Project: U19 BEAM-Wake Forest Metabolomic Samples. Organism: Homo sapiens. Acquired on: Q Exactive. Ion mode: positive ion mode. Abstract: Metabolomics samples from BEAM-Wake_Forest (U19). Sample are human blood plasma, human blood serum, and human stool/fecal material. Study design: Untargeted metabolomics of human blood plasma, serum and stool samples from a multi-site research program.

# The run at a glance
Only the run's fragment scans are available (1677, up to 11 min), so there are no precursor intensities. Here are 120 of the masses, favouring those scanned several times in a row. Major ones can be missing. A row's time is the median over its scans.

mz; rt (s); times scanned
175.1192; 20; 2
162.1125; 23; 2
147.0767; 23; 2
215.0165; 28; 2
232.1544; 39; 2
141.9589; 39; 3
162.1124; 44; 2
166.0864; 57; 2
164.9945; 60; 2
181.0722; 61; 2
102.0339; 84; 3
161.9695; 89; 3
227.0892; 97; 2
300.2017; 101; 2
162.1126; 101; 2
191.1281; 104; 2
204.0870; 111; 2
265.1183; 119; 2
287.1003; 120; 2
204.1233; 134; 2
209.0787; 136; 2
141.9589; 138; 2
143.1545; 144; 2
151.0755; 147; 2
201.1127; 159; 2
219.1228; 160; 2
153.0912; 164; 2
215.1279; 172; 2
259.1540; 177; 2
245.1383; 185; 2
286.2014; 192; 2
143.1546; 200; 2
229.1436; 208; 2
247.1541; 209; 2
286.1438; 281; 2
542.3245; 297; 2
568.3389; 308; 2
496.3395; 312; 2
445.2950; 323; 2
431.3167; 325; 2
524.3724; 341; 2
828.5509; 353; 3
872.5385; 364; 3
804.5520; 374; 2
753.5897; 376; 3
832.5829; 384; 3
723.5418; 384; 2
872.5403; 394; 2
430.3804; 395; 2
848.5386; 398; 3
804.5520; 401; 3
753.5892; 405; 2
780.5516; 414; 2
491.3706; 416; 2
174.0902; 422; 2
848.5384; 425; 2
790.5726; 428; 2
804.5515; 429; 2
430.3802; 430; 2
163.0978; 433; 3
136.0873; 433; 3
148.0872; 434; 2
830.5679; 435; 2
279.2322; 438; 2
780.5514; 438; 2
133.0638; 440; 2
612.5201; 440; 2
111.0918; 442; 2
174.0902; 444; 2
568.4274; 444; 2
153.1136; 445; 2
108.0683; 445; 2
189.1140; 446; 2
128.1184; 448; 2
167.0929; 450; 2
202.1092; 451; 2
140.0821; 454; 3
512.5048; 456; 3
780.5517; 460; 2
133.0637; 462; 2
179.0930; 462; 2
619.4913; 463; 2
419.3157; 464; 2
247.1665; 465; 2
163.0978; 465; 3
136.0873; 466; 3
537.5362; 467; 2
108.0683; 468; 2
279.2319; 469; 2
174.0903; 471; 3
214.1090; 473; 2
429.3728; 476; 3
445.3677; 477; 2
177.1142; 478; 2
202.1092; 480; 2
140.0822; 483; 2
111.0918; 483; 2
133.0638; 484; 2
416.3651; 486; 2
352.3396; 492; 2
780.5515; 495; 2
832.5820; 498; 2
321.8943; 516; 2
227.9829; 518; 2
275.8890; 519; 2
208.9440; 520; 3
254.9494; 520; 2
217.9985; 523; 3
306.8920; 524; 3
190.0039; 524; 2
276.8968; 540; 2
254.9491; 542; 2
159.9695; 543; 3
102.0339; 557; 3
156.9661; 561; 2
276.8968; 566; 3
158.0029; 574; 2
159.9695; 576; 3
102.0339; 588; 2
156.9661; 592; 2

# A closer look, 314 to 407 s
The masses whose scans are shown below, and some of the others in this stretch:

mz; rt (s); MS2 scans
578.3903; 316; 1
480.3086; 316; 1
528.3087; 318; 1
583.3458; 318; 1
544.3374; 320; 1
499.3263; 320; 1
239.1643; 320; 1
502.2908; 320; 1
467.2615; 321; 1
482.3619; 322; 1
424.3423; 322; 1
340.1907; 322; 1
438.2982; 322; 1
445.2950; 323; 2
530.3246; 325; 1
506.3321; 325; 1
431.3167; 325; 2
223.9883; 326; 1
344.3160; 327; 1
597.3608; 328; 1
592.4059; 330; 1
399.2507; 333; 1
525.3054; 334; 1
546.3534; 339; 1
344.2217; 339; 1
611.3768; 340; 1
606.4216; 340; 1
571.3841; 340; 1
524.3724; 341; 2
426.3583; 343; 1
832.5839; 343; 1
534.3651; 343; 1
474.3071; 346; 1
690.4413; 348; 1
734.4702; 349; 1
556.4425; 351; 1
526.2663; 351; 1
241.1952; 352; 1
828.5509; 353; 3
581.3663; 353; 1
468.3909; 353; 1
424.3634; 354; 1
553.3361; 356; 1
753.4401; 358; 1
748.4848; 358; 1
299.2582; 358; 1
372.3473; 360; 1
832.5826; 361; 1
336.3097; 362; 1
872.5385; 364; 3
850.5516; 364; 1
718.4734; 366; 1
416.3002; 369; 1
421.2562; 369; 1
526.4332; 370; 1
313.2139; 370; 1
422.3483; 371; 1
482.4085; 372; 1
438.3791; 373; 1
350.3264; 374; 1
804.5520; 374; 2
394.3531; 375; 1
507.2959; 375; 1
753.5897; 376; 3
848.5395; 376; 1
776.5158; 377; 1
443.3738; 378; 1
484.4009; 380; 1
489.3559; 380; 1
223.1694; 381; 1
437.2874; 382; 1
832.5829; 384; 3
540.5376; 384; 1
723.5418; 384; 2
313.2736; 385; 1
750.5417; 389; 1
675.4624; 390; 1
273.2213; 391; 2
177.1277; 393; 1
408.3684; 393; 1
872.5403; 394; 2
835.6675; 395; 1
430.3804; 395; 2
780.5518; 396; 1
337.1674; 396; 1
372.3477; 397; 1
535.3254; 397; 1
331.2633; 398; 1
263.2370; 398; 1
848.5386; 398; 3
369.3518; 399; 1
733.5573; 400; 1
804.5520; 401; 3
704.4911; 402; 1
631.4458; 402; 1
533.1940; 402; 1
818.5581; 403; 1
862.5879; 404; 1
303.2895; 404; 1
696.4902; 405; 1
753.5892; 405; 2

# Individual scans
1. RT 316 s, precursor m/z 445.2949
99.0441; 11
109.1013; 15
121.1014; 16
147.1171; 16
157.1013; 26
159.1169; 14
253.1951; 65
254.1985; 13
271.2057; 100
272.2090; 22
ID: Ion formula C27H41O5+; adduct and structure open.
Assigned peaks:
- 271.2057 C19H27O+
- 253.1951 C19H25+
- 159.1169 C12H15+
- 157.1013 C12H13+
- 147.1171 C11H15+
- 121.1014 C9H13+
- 109.1013 C8H13+
- 99.0441 C5H7O2+

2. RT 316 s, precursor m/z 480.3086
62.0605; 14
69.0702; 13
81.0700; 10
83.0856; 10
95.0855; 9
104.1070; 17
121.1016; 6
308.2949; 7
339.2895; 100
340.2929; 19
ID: Lipid: LPE 18:1 (C23H46NO7P, [M+H]+).
Assigned peaks:
- 339.2895 C21H39O3+
- 308.2949 C20H38NO+
- 121.1016 C9H13+
- 95.0855 C7H11+
- 83.0856 C6H11+
- 81.0700 C6H9+
- 69.0702 C5H9+
- 62.0605 C2H8NO+

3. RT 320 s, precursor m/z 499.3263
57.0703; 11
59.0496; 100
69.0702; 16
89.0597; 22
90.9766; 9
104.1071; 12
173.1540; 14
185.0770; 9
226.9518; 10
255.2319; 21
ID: By mass alone: 173.1540 C10H21O2+, 104.1071 C5H14NO+, 89.0597 C4H9O2+, 69.0702 C5H9+, 59.0496 C3H7O+, 57.0703 C4H9+. No formula scored well. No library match.

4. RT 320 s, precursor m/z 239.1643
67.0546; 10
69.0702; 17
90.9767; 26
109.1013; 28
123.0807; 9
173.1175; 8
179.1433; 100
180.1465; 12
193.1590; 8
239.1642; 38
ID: Ion formula C14H23O3+; adduct and structure open.
Assigned peaks:
- 239.1642 precursor
- 193.1590 C13H21O+ (loss of CH2O2)
- 179.1433 C12H19O+ (loss of C2H4O2)
- 173.1175 C9H17O3+ (loss of C5H6)
- 123.0807 C8H11O+
- 109.1013 C8H13+
- 69.0702 C5H9+
- 67.0546 C5H7+

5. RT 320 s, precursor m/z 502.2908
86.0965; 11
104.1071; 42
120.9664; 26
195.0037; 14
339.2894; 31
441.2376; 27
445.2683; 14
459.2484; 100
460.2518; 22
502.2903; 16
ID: Elutes with scan 2, and the two masses fit one molecule, C23H46NO7P, as [M+H]+ there and [M+Na]+ here. C23H46NO7P, [M+Na]+: LPE 18:1 or an isomer (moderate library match). Double-bond position and branching are not determined.
Assigned peaks:
- 502.2903 precursor
- 459.2484 C21H41NaO7P+ (loss of C2H5N)
- 441.2376 C21H39NaO6P+ (loss of C2H7NO)
- 339.2894 C21H39O3+
- 195.0037 C3H9NaO6P+

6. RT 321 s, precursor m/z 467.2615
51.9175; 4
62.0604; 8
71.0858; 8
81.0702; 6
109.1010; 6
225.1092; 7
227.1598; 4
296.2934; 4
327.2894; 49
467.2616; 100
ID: Ion formula probably C23H40NaO8+. Another ion of the same compound would help confirm this.
Assigned peaks:
- 467.2616 precursor
- 327.2894 C20H39O3+
- 225.1092 C10H18NaO4+
- 109.1010 C8H13+
- 81.0702 C6H9+
- 71.0858 C5H11+

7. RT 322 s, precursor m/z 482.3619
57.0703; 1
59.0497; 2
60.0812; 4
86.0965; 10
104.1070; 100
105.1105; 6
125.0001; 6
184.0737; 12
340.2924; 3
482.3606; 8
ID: C24H52NO6P, seen as [M+H]+: LPC O-16:0.
Assigned peaks:
- 482.3606 precursor
- 184.0737 C5H15NO4P+
- 125.0001 C2H6O4P+
- 104.1070 C5H14NO+
- 86.0965 C5H12N+
- 60.0812 C3H10N+
- 57.0703 C4H9+

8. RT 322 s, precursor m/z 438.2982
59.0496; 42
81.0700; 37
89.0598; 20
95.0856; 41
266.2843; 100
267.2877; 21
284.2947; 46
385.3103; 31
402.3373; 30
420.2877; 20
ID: Likely the lipid LPE O-16:1 (C21H44NO6P, [M+H]+).
Assigned peaks:
- 420.2877 C21H43NO5P+ (loss of H2O)
- 284.2947 C18H38NO+
- 266.2843 C18H36N+
- 95.0856 C7H11+
- 81.0700 C6H9+
- 59.0496 C3H7O+

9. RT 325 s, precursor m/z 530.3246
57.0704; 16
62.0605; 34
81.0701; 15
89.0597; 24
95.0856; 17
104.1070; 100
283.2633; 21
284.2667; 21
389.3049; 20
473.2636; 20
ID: Likely the lipid LPE 22:4 (C27H48NO7P, [M+H]+). This scan alone may not settle the call.
Assigned peaks:
- 389.3049 C25H41O3+
- 283.2633 C18H35O2+
- 104.1070 C5H14NO+
- 95.0856 C7H11+
- 81.0701 C6H9+
- 62.0605 C2H8NO+
- 57.0704 C4H9+

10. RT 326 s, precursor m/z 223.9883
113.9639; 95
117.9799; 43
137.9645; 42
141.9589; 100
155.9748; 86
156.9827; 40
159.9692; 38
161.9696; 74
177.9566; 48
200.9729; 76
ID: Likely inorganic or metal-containing ion.

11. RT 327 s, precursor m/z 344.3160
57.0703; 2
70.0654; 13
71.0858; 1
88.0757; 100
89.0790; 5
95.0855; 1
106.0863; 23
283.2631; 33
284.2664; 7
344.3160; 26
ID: Tentatively N,N-bis(2-hydroxyethyl)hexadecanamide, CCCCCCCCCCCCCCCC(=O)N(CCO)CCO or a related isomer (C20H41NO3, [M+H]+).
Assigned peaks:
- 344.3160 precursor
- 283.2631 C18H35O2+ (loss of C2H7NO)
- 106.0863 C4H12NO2+
- 88.0757 C4H10NO+
- 70.0654 C4H8N+

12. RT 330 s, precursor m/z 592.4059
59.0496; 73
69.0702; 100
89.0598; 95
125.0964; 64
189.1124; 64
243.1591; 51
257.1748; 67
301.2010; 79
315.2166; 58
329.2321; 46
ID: Tentative formulas, best first: C30H58NO10+ 0.79. Under C30H58NO10+: fragment formulas: 329.2321 C18H33O5+, 315.2166 C17H31O5+, 301.2010 C16H29O5+, 257.1748 C14H25O4+, 243.1591 C13H23O4+, 189.1124 C9H17O4+, 125.0964 C8H13O+, 89.0598 C4H9O2+, 69.0702 C5H9+, 59.0496 C3H7O+. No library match.

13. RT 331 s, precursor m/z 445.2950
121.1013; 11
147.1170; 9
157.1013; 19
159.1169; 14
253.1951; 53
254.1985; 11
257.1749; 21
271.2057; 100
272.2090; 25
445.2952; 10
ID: Ion formula C27H41O5+; adduct and structure open.
Assigned peaks:
- 445.2952 precursor
- 271.2057 C19H27O+
- 257.1749 C14H25O4+
- 253.1951 C19H25+
- 159.1169 C12H15+
- 157.1013 C12H13+
- 147.1170 C11H15+
- 121.1013 C9H13+

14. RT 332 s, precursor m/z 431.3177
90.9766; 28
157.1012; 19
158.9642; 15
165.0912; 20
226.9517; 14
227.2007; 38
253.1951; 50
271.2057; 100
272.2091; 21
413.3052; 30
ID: Ion C27H43O4+, likely [M+H]+ of C27H42O4; structure open. Likely class: Steroids and steroid derivatives.
Assigned peaks:
- 413.3052 C27H41O3+ (loss of H2O)
- 271.2057 C19H27O+
- 253.1951 C19H25+
- 227.2007 C14H27O2+
- 165.0912 C10H13O2+
- 157.1012 C12H13+

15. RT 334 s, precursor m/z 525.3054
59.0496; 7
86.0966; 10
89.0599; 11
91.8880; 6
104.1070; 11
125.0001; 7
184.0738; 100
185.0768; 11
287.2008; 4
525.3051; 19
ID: By mass alone: 104.1070 C5H14NO+, 89.0599 C4H9O2+, 86.0966 C5H12N+, 59.0496 C3H7O+. No formula scored well. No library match.

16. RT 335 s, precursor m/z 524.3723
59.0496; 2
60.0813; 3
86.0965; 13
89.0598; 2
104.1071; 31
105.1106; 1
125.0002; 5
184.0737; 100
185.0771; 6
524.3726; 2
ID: lysophosphatidylcholine; LPC 18:0; C26H54NO7P; [M+H]+. Branching and the place of the chain on the backbone are not determined.
Assigned peaks:
- 524.3726 precursor
- 184.0737 C5H15NO4P+
- 125.0002 C2H6O4P+
- 104.1071 C5H14NO+
- 86.0965 C5H12N+

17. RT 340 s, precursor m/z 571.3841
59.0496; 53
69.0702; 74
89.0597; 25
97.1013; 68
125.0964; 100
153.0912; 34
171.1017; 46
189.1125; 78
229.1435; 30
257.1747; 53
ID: Tentative formulas, best first: C31H55O9+ 0.83. Top candidate: [M+H]+ of C31H54O9. Under C31H55O9+: fragments: 257.1747 C14H25O4+, 229.1435 C12H21O4+, 189.1125 C9H17O4+, 171.1017 C9H15O3+, 153.0912 C9H13O2+, 125.0964 C8H13O+, 97.1013 C7H13+, 69.0702 C5H9+, 59.0496 C3H7O+. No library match.

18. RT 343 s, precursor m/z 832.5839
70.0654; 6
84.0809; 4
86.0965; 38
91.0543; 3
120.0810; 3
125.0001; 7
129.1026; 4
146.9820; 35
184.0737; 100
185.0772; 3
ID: Ion formula probably C46H84NNaO8P+. Likely class: Glycerophospholipids.
Assigned peaks:
- 146.9820 C2H5NaO4P+
- 86.0965 C5H12N+
- 84.0809 C5H10N+
- 70.0654 C4H8N+

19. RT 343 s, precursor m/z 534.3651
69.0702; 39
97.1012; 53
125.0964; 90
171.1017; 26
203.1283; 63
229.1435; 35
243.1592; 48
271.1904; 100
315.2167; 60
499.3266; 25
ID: Ion C27H52NO9+, likely [M+NH4]+ of C27H48O9; structure open.
Assigned peaks:
- 499.3266 C27H47O8+ (loss of H2O + NH3)
- 315.2167 C17H31O5+
- 271.1904 C15H27O4+
- 243.1592 C13H23O4+
- 229.1435 C12H21O4+
- 203.1283 C10H19O4+
- 171.1017 C9H15O3+
- 125.0964 C8H13O+
- 97.1012 C7H13+
- 69.0702 C5H9+

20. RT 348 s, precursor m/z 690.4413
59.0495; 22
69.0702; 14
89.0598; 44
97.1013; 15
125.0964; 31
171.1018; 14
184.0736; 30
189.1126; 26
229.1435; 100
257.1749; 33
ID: By mass alone: 171.1018 C9H15O3+, 125.0964 C8H13O+, 97.1013 C7H13+, 89.0598 C4H9O2+, 69.0702 C5H9+, 59.0495 C3H7O+. Tentative formulas, best first: C35H64NO12+ 0.41. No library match.

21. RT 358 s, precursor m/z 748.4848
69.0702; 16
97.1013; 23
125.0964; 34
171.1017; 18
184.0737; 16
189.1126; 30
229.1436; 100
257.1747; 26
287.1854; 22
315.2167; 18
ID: Tentative formulas, best first: C38H70NO13+ 0.71. Under C38H70NO13+: peaks explained: 315.2167 C17H31O5+, 287.1854 C15H27O5+, 257.1747 C14H25O4+, 229.1436 C12H21O4+, 189.1126 C9H17O4+, 171.1017 C9H15O3+, 125.0964 C8H13O+, 97.1013 C7H13+, 69.0702 C5H9+. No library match.

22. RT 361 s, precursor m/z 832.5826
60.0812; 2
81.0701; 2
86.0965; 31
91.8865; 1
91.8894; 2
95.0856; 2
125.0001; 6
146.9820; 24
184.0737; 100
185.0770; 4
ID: Lipid PC 40:7 (C48H82NO8P, [M+H]+); chains and positions are not fixed.
Assigned peaks:
- 184.0737 C5H15NO4P+
- 125.0001 C2H6O4P+
- 86.0965 C5H12N+

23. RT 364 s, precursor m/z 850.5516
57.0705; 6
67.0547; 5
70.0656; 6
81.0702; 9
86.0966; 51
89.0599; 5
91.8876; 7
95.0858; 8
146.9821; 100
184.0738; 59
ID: By mass alone: 95.0858 C7H11+, 89.0599 C4H9O2+, 86.0966 C5H12N+, 81.0702 C6H9+, 70.0656 C4H8N+, 67.0547 C5H7+. No formula scored well. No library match.

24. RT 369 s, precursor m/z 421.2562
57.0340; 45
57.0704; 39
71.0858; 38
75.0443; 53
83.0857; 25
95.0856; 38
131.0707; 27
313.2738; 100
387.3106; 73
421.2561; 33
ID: Ion C22H38NaO6+, likely [M+Na]+ of C22H38O6; structure open. Another ion of the same compound would help confirm this.
Assigned peaks:
- 421.2561 precursor
- 313.2738 C19H37O3+
- 131.0707 C6H11O3+
- 95.0856 C7H11+
- 83.0857 C6H11+
- 75.0443 C3H7O2+
- 71.0858 C5H11+
- 57.0704 C4H9+
- 57.0340 C3H5O+

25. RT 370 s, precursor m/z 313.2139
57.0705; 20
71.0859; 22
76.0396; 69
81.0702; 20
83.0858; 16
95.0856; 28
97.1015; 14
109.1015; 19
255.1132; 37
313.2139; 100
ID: Ion formula C19H30NaO2+; adduct and structure open. Likely class: Fatty Acyls. Another ion of the same compound would help confirm this.
Assigned peaks:
- 313.2139 precursor
- 109.1015 C8H13+
- 97.1015 C7H13+
- 95.0856 C7H11+
- 83.0858 C6H11+
- 81.0702 C6H9+
- 71.0859 C5H11+
- 57.0705 C4H9+

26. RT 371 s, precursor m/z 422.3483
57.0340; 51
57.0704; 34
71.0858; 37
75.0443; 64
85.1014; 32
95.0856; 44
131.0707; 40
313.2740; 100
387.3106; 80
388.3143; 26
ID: Tentatively [3-(2,3-dihydroxypropoxy)-2-hydroxypropyl] hexadecanoate, CCCCCCCCCCCCCCCC(=O)OCC(O)COCC(O)CO or a related isomer (C22H44O6, [M+NH4]+).
Assigned peaks:
- 387.3106 C22H43O5+ (loss of H2O + NH3)
- 313.2740 C19H37O3+
- 131.0707 C6H11O3+
- 95.0856 C7H11+
- 85.1014 C6H13+
- 75.0443 C3H7O2+
- 71.0858 C5H11+
- 57.0704 C4H9+
- 57.0340 C3H5O+
Chance of each structure for C22H44O6 [M+NH4]+:
- 0.42 [3-(2,3-dihydroxypropoxy)-2-hydroxypropyl] hexadecanoate, CCCCCCCCCCCCCCCC(=O)OCC(O)COCC(O)CO
- 0.05 CC(C)CCCCCCCCCCCCC(=O)OCC(O)COCC(O)CO
- 0.05 CCCCCCCCCCCCCCCC(=O)OC(CO)COCC(O)CO (in silico)
- 0.04 [2-(2,3-dihydroxypropoxy)-3-hydroxypropyl] hexadecanoate, CCCCCCCCCCCCCCCC(=O)OCC(CO)OCC(O)CO
- 0.44 other

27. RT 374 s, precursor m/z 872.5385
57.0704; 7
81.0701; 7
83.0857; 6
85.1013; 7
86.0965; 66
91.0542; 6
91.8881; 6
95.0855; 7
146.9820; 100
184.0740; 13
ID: By mass alone: 95.0855 C7H11+, 91.0542 C7H7+, 86.0965 C5H12N+, 85.1013 C6H13+, 83.0857 C6H11+, 81.0701 C6H9+, 57.0704 C4H9+. No formula scored well. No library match.

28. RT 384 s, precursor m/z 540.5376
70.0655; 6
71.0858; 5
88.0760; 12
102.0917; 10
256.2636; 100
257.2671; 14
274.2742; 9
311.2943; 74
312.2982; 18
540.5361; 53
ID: Ion formula C34H70NO3+; adduct and structure open.
Assigned peaks:
- 540.5361 precursor
- 311.2943 C20H39O2+
- 274.2742 C16H36NO2+
- 256.2636 C16H34NO+
- 102.0917 C5H12NO+
- 88.0760 C4H10NO+
- 71.0858 C5H11+
- 70.0655 C4H8N+
Chance of each structure for C34H69NO3 [M+H]+:
- 0.14 2-[dodecyl(2-hydroxyethyl)amino]ethyl octadecanoate, CCCCCCCCCCCCCCCCCC(=O)OCCN(CCO)CCCCCCCCCCCC
- 0.86 other

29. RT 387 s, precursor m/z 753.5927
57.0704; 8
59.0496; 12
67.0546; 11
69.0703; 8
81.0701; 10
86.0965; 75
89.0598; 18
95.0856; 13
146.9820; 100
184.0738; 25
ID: By mass alone: 95.0856 C7H11+, 89.0598 C4H9O2+, 86.0965 C5H12N+, 81.0701 C6H9+, 69.0703 C5H9+, 67.0546 C5H7+, 59.0496 C3H7O+, 57.0704 C4H9+. No formula scored well. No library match.

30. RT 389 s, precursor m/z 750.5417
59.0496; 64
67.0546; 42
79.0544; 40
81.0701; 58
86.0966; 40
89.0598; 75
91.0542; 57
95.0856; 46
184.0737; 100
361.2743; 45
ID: Ion formula probably C43H77NO7P+. This scan alone may not settle the call.
Assigned peaks:
- 361.2743 C23H37O3+
- 184.0737 C5H15NO4P+
- 95.0856 C7H11+
- 91.0542 C7H7+
- 86.0966 C5H12N+
- 81.0701 C6H9+
- 79.0544 C6H7+
- 67.0546 C5H7+
- 59.0496 C3H7O+

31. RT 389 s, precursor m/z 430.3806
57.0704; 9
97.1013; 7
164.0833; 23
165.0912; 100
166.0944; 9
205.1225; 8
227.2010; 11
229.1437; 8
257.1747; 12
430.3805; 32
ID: By mass alone: 165.0912 C10H13O2+, 97.1013 C7H13+, 57.0704 C4H9+. No formula scored well. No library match.

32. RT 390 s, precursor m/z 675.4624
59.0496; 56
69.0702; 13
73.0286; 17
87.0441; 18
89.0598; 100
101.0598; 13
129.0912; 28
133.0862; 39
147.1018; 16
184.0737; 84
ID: By mass alone: 147.1018 C7H15O3+, 133.0862 C6H13O3+, 129.0912 C7H13O2+, 101.0598 C5H9O2+, 89.0598 C4H9O2+, 87.0441 C4H7O2+, 73.0286 C3H5O2+, 69.0702 C5H9+, 59.0496 C3H7O+. No formula scored well. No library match.

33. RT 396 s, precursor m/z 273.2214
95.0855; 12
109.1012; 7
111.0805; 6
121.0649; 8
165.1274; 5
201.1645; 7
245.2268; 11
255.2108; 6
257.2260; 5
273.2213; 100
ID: Ion formula C19H29O+; adduct and structure open.
Assigned peaks:
- 273.2213 precursor
- 255.2108 C19H27+ (loss of H2O)
- 245.2268 C18H29+ (loss of CO)
- 201.1645 C15H21+ (loss of C4H8O)
- 165.1274 C11H17O+
- 121.0649 C8H9O+
- 111.0805 C7H11O+
- 109.1012 C8H13+
- 95.0855 C7H11+

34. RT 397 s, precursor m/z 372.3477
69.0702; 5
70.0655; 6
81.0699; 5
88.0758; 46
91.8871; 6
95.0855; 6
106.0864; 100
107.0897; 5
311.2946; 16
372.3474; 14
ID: Likely N,N-bis(2-hydroxyethyl)octadecanamide, CCCCCCCCCCCCCCCCCC(=O)N(CCO)CCO or a close isomer (C22H45NO3, [M+H]+).
Assigned peaks:
- 372.3474 precursor
- 311.2946 C20H39O2+ (loss of C2H7NO)
- 106.0864 C4H12NO2+
- 95.0855 C7H11+
- 88.0758 C4H10NO+
- 81.0699 C6H9+
- 70.0655 C4H8N+
- 69.0702 C5H9+

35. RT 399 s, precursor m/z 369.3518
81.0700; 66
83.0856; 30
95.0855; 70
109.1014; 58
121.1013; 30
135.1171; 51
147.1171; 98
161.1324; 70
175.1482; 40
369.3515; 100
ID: Ion formula C27H45+; adduct and structure open.
Assigned peaks:
- 369.3515 precursor
- 175.1482 C13H19+
- 161.1324 C12H17+
- 147.1171 C11H15+
- 135.1171 C10H15+
- 121.1013 C9H13+
- 109.1014 C8H13+
- 95.0855 C7H11+
- 83.0856 C6H11+
- 81.0700 C6H9+

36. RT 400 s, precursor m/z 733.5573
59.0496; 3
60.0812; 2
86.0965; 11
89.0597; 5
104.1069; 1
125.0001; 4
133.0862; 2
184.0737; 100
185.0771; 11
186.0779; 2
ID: By mass alone: 89.0597 C4H9O2+, 86.0965 C5H12N+. No formula scored well. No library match.

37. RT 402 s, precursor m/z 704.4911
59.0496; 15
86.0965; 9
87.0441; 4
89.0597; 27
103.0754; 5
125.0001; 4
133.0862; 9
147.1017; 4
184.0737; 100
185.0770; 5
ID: By mass alone: 133.0862 C6H13O3+, 89.0597 C4H9O2+, 86.0965 C5H12N+, 59.0496 C3H7O+. No formula scored well. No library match.

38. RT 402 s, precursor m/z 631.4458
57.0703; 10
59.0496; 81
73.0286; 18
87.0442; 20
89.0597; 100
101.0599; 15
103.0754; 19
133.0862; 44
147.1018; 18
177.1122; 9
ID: By mass alone: 147.1018 C7H15O3+, 133.0862 C6H13O3+, 103.0754 C5H11O2+, 101.0599 C5H9O2+, 89.0597 C4H9O2+, 87.0442 C4H7O2+, 73.0286 C3H5O2+, 59.0496 C3H7O+, 57.0703 C4H9+. No formula scored well. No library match.

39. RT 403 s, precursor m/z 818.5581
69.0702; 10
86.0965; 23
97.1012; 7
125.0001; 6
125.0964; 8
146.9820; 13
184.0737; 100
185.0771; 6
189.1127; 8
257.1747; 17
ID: By mass alone: 125.0964 C8H13O+, 97.1012 C7H13+, 86.0965 C5H12N+, 69.0702 C5H9+. No formula scored well. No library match.

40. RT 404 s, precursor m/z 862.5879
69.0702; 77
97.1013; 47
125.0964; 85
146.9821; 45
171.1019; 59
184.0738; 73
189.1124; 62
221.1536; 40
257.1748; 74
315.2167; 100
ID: By mass alone: 171.1019 C9H15O3+, 125.0964 C8H13O+, 97.1013 C7H13+, 69.0702 C5H9+. No formula scored well. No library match.

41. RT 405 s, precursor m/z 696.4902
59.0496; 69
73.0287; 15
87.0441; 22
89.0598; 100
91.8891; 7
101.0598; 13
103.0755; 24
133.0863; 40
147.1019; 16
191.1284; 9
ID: Ion formula probably C35H70NO12+. This spectrum alone may not be enough to confirm it.
Assigned peaks:
- 191.1284 C9H19O4+
- 147.1019 C7H15O3+
- 133.0863 C6H13O3+
- 103.0755 C5H11O2+
- 101.0598 C5H9O2+
- 89.0598 C4H9O2+
- 87.0441 C4H7O2+
- 73.0287 C3H5O2+
- 59.0496 C3H7O+

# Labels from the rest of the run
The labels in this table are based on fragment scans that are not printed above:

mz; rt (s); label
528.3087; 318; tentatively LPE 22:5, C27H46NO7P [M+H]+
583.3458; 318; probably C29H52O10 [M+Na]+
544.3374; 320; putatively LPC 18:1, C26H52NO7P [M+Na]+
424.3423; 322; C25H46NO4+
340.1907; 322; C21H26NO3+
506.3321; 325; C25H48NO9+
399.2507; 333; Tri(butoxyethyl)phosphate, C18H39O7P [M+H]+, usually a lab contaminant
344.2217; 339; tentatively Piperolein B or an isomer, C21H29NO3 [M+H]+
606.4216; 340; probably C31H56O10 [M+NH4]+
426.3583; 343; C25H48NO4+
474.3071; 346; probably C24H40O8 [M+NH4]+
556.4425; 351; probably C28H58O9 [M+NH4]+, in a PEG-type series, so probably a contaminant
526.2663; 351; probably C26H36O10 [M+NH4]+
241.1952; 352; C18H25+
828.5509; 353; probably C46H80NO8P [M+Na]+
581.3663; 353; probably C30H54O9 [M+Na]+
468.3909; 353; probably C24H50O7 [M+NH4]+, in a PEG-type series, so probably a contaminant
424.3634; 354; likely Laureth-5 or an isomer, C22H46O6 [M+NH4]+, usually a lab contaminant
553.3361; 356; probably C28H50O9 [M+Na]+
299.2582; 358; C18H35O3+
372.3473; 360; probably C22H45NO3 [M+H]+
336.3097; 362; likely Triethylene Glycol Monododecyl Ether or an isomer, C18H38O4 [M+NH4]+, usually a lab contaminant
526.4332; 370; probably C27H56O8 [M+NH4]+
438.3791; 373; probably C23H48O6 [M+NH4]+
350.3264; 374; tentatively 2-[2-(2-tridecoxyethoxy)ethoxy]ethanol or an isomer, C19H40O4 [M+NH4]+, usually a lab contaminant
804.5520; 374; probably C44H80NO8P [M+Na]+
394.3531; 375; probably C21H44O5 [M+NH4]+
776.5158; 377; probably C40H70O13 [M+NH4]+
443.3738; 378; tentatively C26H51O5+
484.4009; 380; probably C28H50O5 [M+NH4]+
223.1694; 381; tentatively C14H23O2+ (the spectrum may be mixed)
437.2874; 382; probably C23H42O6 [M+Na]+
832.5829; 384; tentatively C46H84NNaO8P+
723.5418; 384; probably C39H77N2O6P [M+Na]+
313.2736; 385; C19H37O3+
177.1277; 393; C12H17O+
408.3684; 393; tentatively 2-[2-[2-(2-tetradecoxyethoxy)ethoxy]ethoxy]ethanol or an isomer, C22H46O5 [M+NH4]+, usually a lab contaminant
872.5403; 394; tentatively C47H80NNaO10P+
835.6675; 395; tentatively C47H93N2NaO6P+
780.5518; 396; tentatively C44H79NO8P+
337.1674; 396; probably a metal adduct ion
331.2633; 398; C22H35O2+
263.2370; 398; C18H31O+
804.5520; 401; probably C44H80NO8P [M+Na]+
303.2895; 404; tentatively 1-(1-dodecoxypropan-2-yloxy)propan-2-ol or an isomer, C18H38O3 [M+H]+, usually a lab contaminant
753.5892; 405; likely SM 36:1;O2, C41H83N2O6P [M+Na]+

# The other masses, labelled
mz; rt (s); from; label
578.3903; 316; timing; probably [M+NH4]+ of the molecule that gives 583.3458 (C29H52O10)
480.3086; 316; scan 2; LPE 18:1, C23H46NO7P [M+H]+
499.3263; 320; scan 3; not assigned
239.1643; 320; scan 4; C14H23O3+
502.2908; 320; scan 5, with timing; probably [M+Na]+ of the molecule that gives 480.3086 (LPE 18:1)
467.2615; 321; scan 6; tentatively C23H40NaO8+
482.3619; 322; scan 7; putatively LPC O-16:0, C24H52NO6P [M+H]+
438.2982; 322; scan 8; likely LPE O-16:1, C21H44NO6P [M+H]+
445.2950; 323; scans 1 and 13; C27H41O5+
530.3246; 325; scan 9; likely LPE 22:4, C27H48NO7P [M+H]+
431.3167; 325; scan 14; probably C27H42O4 [M+H]+
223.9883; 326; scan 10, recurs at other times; probably an inorganic or metal-containing ion (perhaps background, or a peak's tail)
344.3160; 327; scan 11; tentatively N,N-bis(2-hydroxyethyl)hexadecanamide or an isomer, C20H41NO3 [M+H]+, usually a lab contaminant
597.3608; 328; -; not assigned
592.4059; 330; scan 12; not assigned
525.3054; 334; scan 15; not assigned
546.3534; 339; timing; probably [M+Na]+ of the molecule that gives 524.3724 (LPC 18:0)
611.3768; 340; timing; probably [M+Na]+ of the molecule that gives 606.4216 (C31H56O10)
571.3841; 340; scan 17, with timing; probably [M+H-H2O]+ of the molecule that gives 606.4216 (C31H56O10)
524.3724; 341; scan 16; LPC 18:0, C26H54NO7P [M+H]+
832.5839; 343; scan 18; tentatively C46H84NNaO8P+
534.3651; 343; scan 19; probably C27H48O9 [M+NH4]+
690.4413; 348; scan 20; not assigned
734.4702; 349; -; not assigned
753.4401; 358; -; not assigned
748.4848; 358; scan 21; not assigned
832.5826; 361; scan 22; PC 40:7, C48H82NO8P [M+H]+
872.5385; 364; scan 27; not assigned
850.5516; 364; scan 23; not assigned
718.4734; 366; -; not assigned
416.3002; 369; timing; probably [M+NH4]+ of the molecule that gives 421.2562 (C22H38O6)
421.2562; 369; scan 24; probably C22H38O6 [M+Na]+
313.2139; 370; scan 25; probably C19H30NaO2+
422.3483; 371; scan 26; tentatively [3-(2,3-dihydroxypropoxy)-2-hydroxypropyl] hexadecanoate or an isomer, C22H44O6 [M+NH4]+, usually a lab contaminant
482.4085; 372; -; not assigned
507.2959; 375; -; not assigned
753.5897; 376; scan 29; not assigned
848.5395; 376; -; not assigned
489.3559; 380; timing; probably [M+Na]+ of the molecule that gives 484.4009 (C28H50O5)
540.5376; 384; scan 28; C34H70NO3+
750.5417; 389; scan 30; tentatively C43H77NO7P+
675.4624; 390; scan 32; not assigned
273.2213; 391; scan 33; C19H29O+
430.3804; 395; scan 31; not assigned
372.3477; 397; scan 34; likely N,N-bis(2-hydroxyethyl)octadecanamide or an isomer, C22H45NO3 [M+H]+, usually a lab contaminant
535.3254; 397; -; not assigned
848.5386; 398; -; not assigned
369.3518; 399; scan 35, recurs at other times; C27H45+ (perhaps background, or a peak's tail)
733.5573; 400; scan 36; not assigned
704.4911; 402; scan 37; not assigned
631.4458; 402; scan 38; not assigned
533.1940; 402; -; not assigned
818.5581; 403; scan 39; not assigned
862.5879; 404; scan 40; not assigned
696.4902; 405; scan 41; tentatively C35H70NO12+

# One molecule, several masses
- At 316 s, 2 masses probably come from one molecule, LPE 18:1 (C23H46NO7P): 480.3086 [M+H]+ and 502.2908 [M+Na]+.
- At 318 s, 2 masses probably come from one molecule, C29H52O10: 583.3458 [M+Na]+ and 578.3903 [M+NH4]+.
- At 340 s, 3 masses probably come from one molecule, C31H56O10: 606.4216 [M+NH4]+, 611.3768 [M+Na]+ and 571.3841 [M+H-H2O]+.
- At 341 s, 2 masses probably come from one molecule, LPC 18:0 (C26H54NO7P): 524.3724 [M+H]+ and 546.3534 [M+Na]+.
- At 369 s, 2 masses probably come from one molecule, C22H38O6: 421.2562 [M+Na]+ and 416.3002 [M+NH4]+.
- At 380 s, 2 masses probably come from one molecule, C28H50O5: 484.4009 [M+NH4]+ and 489.3559 [M+Na]+.